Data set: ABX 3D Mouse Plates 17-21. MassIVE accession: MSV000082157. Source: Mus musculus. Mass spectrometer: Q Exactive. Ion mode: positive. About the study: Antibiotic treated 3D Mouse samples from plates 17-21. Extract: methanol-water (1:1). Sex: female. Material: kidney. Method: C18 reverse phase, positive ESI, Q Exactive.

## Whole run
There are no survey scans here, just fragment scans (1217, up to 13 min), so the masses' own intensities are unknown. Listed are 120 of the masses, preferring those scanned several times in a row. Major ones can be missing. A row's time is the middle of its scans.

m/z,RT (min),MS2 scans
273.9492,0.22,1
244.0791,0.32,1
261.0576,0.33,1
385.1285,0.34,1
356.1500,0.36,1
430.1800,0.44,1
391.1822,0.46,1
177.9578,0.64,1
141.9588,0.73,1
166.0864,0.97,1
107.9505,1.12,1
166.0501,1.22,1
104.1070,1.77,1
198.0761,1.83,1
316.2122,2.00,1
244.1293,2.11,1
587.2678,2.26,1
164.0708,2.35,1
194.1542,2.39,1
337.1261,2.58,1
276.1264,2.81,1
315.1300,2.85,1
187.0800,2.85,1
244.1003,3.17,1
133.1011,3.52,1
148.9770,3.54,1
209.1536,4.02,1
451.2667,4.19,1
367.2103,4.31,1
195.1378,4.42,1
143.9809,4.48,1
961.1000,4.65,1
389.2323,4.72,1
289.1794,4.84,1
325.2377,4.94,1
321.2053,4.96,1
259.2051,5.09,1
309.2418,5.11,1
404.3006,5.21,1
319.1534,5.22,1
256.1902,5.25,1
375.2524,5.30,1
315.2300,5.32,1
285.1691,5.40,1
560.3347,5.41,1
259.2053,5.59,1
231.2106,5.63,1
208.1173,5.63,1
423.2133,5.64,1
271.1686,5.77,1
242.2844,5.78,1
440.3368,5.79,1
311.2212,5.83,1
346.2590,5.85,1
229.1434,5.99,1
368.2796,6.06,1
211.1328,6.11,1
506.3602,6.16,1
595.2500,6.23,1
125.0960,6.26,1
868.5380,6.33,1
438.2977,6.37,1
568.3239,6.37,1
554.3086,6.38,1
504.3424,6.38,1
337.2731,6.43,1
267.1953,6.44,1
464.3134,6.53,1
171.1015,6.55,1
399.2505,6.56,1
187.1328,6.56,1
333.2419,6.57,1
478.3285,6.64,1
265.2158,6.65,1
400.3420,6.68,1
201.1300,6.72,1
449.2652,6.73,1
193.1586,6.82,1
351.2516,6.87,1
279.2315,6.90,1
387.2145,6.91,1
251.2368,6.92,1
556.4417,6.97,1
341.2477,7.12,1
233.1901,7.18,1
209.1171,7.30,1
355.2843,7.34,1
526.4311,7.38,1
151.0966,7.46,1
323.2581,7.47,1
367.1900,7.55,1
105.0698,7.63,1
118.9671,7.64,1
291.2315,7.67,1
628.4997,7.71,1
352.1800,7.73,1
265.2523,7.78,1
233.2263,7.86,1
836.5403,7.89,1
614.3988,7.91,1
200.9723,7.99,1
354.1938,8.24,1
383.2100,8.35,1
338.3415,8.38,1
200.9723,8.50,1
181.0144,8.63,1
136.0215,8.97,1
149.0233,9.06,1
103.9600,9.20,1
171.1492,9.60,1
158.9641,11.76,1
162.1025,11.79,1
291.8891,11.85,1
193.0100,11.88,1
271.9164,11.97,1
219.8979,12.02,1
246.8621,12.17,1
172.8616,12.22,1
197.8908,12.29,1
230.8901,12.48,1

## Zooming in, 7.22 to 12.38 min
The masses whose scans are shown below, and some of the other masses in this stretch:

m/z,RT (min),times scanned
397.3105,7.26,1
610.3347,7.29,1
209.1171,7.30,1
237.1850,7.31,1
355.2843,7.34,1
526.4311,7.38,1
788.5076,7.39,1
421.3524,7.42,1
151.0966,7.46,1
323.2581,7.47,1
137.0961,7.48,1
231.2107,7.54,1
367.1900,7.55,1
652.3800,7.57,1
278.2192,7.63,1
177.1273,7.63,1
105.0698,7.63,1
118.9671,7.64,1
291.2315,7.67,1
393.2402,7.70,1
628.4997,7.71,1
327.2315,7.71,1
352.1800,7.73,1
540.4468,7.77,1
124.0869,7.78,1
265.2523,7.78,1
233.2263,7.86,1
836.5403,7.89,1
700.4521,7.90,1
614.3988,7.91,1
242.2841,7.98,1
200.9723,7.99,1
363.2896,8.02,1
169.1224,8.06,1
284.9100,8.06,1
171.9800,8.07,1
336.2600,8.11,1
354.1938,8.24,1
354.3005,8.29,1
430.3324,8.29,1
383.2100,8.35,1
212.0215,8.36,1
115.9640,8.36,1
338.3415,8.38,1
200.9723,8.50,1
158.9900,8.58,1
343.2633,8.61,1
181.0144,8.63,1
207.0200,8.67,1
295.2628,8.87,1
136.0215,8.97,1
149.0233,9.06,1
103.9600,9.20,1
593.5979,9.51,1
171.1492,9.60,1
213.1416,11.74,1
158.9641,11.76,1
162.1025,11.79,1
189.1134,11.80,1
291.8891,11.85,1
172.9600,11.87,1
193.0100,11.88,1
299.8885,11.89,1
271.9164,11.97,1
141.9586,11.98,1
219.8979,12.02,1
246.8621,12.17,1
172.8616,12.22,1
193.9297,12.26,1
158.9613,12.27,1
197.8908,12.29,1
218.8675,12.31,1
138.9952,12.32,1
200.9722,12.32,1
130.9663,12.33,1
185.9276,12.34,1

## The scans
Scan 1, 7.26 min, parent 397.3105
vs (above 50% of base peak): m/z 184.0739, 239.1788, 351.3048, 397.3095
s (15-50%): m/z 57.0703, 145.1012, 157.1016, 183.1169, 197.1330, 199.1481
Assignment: Losses from the precursor: CH2O2 to 351.3048. Small ions: 157.1016 C12H13+, 145.1012 C11H13+, 57.0703 C4H9+.

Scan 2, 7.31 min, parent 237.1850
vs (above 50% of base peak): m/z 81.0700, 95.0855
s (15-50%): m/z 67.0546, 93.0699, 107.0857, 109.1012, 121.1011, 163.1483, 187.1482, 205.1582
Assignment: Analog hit: FA 18:3 methyl ester | [M+H]+ | delta -56.0626 | -C4H8. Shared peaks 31, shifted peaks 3. Ion C15H25O2+, neutral C15H24O2. Suggests C4H8 fewer (shorter chain). The scaffold is a hypothesis.
Fragment ions: 67.0546 C5H7+; 81.0700 C6H9+; 93.0699 C7H9+; 95.0855 C7H11+; 107.0857 C8H11+; 109.1012 C8H13+; 121.1011 C9H13+; 163.1483 C12H19+ (C3H6O2 lost); 187.1482 C14H19+; 205.1582 C14H21O+ (CH4O lost)

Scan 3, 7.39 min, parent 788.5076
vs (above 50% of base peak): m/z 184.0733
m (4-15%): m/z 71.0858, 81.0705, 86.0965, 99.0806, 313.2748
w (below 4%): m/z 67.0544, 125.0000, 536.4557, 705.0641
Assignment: Small ions: 86.0965 C5H12N+, 71.0858 C5H11+.

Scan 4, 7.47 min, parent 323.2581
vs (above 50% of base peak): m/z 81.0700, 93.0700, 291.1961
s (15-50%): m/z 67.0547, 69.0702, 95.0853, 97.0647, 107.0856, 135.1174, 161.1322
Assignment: Ion formula C20H35O3+; adduct and structure open. Confidence 1.00.
Fragment ions: 67.0547 C5H7+; 69.0702 C5H9+; 81.0700 C6H9+; 93.0700 C7H9+; 95.0853 C7H11+; 97.0647 C6H9O+; 107.0856 C8H11+; 135.1174 C10H15+; 161.1322 C12H17+

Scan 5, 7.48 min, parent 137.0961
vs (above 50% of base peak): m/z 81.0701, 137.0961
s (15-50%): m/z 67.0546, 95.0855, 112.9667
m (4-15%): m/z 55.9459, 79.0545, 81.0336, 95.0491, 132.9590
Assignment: Ion formula C9H13O+; adduct and structure open. Confidence 1.00.
Ranked candidates for C9H12O [M+H]+: 4-Ethyl-2-methylphenol, CCc1ccc(O)c(C)c1: 5%; 2-Ethyl-6-methylphenol, CCc1cccc(C)c1O: 4%; Cc1ccc(C(C)O)cc1: 4%; 2-Ethyl-4-methylphenol, CCc1cc(C)ccc1O: 3%; not listed: 84%
Fragment ions: 67.0546 C5H7+ (C4H6O lost); 79.0545 C6H7+ (C3H6O lost); 81.0336 C5H5O+ (C4H8 lost); 81.0701 C6H9+ (C3H4O lost); 95.0491 C6H7O+ (C3H6 lost); 95.0855 C7H11+ (C2H2O lost); 137.0961 C9H13O+ precursor

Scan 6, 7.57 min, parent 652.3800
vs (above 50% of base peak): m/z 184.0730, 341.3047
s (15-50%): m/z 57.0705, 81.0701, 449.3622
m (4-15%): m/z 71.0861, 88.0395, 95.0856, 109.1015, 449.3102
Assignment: A weak lead: PS 25:1;O, C31H58NO11P, [M+H]+. This scan alone may not settle the call. Confidence 0.70.
Fragment ions: 57.0705 C4H9+; 71.0861 C5H11+; 81.0701 C6H9+; 88.0395 C3H6NO2+; 95.0856 C7H11+; 109.1015 C8H13+; 184.0730 C5H15NO4P+; 341.3047 C21H41O3+; 449.3102 C23H45O8+; 449.3622 C28H49O4+

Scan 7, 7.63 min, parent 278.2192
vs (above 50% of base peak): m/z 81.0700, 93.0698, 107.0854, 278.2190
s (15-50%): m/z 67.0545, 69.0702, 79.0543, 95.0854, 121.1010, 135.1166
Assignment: Ion formula C18H29O2+; adduct and structure open. What was isolated is the M+1 isotope of that ion. Confidence 0.91.

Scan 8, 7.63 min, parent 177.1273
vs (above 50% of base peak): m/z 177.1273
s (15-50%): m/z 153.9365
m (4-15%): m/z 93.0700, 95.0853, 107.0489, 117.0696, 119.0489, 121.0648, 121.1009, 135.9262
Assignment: Ion formula C12H17O+; adduct and structure open. Confidence 1.00.
Fragment ions: 93.0700 C7H9+ (C5H8O lost); 95.0853 C7H11+ (C5H6O lost); 107.0489 C7H7O+ (C5H10 lost); 117.0696 C9H9+ (C3H8O lost); 119.0489 C8H7O+ (C4H10 lost); 121.0648 C8H9O+ (C4H8 lost); 121.1009 C9H13+ (C3H4O lost); 177.1273 C12H17O+ precursor

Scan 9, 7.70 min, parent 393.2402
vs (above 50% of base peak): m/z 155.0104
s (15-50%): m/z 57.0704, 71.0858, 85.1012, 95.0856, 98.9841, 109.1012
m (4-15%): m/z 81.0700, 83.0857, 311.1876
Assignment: Ion formula C19H38O6P+; adduct and structure open. Confidence 1.00. Class: Glycerophospholipids.
Fragment ions: 57.0704 C4H9+; 71.0858 C5H11+; 81.0700 C6H9+; 83.0857 C6H11+; 85.1012 C6H13+; 95.0856 C7H11+; 98.9841 H4O4P+; 109.1012 C8H13+; 155.0104 C3H8O5P+

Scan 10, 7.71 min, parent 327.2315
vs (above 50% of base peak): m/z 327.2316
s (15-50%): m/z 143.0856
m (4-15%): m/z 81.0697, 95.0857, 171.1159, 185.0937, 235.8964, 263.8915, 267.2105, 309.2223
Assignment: Ion formula C22H31O2+; adduct and structure open. Confidence 0.99.
Ranked candidates for C22H30O2 [M+H]+: CC(C)c1ccc2c(c1)CCC1C(C)(C=CC(=O)O)CCCC21C: 14%; CC(=O)OCC1(C)CCCC2(C)C3CCc4c(C)ccc(c43)CC12: 5%; not listed: 81%
Fragment ions: 81.0697 C6H9+; 95.0857 C7H11+; 143.0856 C11H11+; 171.1159 C13H15+; 267.2105 C20H27+ (C2H4O2 lost); 309.2223 C22H29O+ (H2O lost); 327.2316 C22H31O2+ precursor

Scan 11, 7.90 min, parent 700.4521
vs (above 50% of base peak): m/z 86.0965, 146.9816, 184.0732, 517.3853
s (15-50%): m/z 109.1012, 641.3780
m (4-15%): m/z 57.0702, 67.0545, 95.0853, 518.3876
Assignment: A weak lead: PC 27:1;O, C35H68NO9P, [M+Na]+. Confidence 0.62.
Fragment ions: 57.0702 C4H9+; 67.0545 C5H7+; 86.0965 C5H12N+; 95.0853 C7H11+; 109.1012 C8H13+; 146.9816 C2H5NaO4P+; 517.3853 C30H54NaO5+; 641.3780 C32H59NaO9P+ (C3H9N lost)

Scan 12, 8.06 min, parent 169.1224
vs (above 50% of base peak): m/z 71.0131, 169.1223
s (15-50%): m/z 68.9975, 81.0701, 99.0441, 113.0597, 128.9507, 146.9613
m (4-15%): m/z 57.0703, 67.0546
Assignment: C10H17O2+; most likely C10H16O2 as [M+H]+. No structure assigned. Confidence 0.94.
Fragment ions: 57.0703 C4H9+; 67.0546 C5H7+; 68.9975 C3HO2+; 71.0131 C3H3O2+ (C7H14 lost); 81.0701 C6H9+ (C4H8O2 lost); 99.0441 C5H7O2+ (C5H10 lost); 113.0597 C6H9O2+ (C4H8 lost); 169.1223 C10H17O2+ precursor

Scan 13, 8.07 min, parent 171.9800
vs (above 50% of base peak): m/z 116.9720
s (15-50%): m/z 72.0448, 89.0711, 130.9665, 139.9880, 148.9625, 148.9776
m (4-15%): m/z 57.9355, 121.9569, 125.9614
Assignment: Likely inorganic or metal-containing ion. This scan alone may not settle the call. Confidence 0.78.

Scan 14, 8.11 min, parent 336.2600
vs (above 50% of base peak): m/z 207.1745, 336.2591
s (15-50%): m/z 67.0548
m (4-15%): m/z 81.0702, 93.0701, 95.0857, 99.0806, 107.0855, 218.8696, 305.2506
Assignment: Small ions: 107.0855 C8H11+, 99.0806 C6H11O+, 95.0857 C7H11+, 93.0701 C7H9+, 81.0702 C6H9+, 67.0548 C5H7+.

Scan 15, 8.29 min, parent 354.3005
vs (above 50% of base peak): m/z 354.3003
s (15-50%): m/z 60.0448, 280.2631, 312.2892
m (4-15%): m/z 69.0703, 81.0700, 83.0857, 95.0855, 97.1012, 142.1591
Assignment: Ion formula C21H40NO3+; adduct and structure open. Confidence 1.00. Class: Fatty Acyls.
Fragment ions: 60.0448 C2H6NO+; 69.0703 C5H9+; 81.0700 C6H9+; 83.0857 C6H11+; 95.0855 C7H11+; 97.1012 C7H13+; 142.1591 C9H20N+; 280.2631 C18H34NO+ (C3H6O2 lost); 312.2892 C19H38NO2+ (C2H2O lost); 354.3003 C21H40NO3+ precursor

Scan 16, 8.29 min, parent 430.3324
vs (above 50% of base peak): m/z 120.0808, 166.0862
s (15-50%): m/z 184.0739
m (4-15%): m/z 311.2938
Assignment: Ion formula C27H44NO3+; adduct and structure open. Confidence 0.99.
Fragment ions: 120.0808 C8H10N+; 166.0862 C9H12NO2+; 311.2938 C20H39O2+

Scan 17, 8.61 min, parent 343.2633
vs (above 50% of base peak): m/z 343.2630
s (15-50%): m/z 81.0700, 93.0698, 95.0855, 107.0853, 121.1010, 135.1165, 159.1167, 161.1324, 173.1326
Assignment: Ion formula C23H35O2+; adduct and structure open. Confidence 0.96.
Fragment ions: 81.0700 C6H9+; 93.0698 C7H9+; 95.0855 C7H11+; 107.0853 C8H11+; 121.1010 C9H13+; 135.1165 C10H15+; 159.1167 C12H15+; 161.1324 C12H17+; 173.1326 C13H17+; 343.2630 C23H35O2+ precursor

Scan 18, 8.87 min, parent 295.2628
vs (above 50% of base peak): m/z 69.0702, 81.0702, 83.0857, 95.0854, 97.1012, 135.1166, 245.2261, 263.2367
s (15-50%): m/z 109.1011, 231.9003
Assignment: Ion formula C19H35O2+; adduct and structure open. Confidence 0.98. Class: Fatty Acyls.
Fragment ions: 69.0702 C5H9+; 81.0702 C6H9+; 83.0857 C6H11+; 95.0854 C7H11+; 97.1012 C7H13+; 109.1011 C8H13+; 135.1166 C10H15+; 245.2261 C18H29+; 263.2367 C18H31O+ (CH4O lost)

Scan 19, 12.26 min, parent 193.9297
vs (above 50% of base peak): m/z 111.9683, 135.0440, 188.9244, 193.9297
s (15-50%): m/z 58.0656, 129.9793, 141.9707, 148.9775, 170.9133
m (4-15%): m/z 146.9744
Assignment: Likely inorganic or metal-containing ion. This scan alone may not settle the call. Confidence 0.78.

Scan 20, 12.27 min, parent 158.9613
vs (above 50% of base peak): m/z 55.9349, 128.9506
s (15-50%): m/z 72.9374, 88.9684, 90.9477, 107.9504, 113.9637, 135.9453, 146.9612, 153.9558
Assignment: Likely salt cluster ion. Confidence 0.80.

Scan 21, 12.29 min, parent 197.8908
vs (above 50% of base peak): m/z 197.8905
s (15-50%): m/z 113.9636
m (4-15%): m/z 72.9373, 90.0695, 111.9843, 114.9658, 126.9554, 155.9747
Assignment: Likely inorganic or metal-containing ion. Confidence 0.80.

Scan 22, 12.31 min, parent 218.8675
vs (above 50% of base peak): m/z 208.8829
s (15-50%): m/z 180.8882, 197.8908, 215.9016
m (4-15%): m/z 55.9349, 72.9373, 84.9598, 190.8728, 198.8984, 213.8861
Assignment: Likely inorganic or metal-containing ion. Confidence 0.80.

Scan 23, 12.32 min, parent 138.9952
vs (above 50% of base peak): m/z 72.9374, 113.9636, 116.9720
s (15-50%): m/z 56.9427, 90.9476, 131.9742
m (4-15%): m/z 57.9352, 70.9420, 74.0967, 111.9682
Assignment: Likely inorganic or metal-containing ion. Confidence 0.80.

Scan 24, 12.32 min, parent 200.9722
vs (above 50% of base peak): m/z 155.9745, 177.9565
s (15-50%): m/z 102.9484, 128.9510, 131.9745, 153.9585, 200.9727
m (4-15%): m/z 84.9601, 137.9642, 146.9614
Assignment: Likely inorganic or metal-containing ion. Confidence 0.80.

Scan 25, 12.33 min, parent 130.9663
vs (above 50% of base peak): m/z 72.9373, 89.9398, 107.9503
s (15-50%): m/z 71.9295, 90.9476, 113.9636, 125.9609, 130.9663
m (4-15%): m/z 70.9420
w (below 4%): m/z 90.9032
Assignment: Likely inorganic or metal-containing ion. Confidence 0.80.

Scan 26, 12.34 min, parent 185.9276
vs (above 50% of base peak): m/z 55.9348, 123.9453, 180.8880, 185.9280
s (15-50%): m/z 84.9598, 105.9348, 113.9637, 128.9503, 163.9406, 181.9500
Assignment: Likely inorganic or metal-containing ion. Confidence 0.80.

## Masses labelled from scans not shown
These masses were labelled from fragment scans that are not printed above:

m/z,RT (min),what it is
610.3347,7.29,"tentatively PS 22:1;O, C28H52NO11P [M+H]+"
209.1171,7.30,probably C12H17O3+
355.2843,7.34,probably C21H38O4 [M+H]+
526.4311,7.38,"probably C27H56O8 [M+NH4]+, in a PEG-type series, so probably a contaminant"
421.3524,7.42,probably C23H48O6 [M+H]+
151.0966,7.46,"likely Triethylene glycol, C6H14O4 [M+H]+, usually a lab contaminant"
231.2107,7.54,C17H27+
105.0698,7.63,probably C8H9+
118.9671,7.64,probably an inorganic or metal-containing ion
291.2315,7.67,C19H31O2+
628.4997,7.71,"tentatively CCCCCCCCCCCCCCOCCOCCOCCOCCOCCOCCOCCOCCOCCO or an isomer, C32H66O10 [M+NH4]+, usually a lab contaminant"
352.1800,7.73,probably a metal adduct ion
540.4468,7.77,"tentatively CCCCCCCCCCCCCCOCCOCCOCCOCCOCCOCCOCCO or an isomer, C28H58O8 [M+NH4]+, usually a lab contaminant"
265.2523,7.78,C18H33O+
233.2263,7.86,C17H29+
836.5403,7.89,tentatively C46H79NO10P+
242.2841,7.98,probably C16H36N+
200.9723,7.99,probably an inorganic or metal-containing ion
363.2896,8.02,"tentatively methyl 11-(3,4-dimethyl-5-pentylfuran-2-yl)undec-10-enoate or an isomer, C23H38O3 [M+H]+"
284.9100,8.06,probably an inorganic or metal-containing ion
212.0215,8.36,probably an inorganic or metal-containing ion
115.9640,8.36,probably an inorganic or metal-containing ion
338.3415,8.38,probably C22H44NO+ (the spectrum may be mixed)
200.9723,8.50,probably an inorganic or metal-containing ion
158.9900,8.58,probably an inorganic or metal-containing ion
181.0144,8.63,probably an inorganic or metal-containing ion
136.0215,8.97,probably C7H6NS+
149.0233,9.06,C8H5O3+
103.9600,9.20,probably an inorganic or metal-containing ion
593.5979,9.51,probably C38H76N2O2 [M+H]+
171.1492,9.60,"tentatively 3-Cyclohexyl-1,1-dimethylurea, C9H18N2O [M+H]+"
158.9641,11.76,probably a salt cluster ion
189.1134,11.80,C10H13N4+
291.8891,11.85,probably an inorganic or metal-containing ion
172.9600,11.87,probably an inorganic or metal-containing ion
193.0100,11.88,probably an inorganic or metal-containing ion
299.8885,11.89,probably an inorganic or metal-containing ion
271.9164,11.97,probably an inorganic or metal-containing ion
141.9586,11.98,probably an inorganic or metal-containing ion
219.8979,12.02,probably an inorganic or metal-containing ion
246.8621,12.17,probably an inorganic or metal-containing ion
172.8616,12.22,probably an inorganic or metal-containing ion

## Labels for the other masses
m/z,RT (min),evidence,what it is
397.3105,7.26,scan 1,unlabelled
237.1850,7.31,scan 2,probably C15H24O2 [M+H]+
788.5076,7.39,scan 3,unlabelled
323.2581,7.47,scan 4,C20H35O3+
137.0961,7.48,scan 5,C9H13O+
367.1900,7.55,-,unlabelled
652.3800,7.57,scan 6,"tentatively PS 25:1;O, C31H58NO11P [M+H]+"
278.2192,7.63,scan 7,perhaps an isotope peak of C18H29O2+
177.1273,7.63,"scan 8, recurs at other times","C12H17O+ (perhaps background, or a peak's tail)"
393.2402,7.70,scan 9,C19H38O6P+
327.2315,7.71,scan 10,C22H31O2+
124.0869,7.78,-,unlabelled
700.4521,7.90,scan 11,"tentatively PC 27:1;O, C35H68NO9P [M+Na]+"
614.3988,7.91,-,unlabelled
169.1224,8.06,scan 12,probably C10H16O2 [M+H]+
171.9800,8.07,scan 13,probably an inorganic or metal-containing ion
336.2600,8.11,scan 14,unlabelled
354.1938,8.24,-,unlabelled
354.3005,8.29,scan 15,C21H40NO3+
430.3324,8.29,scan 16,C27H44NO3+
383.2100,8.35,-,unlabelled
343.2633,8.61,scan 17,C23H35O2+
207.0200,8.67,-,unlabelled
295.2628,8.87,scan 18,C19H35O2+
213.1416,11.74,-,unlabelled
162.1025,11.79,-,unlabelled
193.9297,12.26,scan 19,probably an inorganic or metal-containing ion
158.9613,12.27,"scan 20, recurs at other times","probably a salt cluster ion (perhaps background, or a peak's tail)"
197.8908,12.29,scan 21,probably an inorganic or metal-containing ion
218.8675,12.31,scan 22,probably an inorganic or metal-containing ion
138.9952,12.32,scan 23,probably an inorganic or metal-containing ion
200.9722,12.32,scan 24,probably an inorganic or metal-containing ion
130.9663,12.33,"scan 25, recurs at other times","probably an inorganic or metal-containing ion (perhaps background, or a peak's tail)"
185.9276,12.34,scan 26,probably an inorganic or metal-containing ion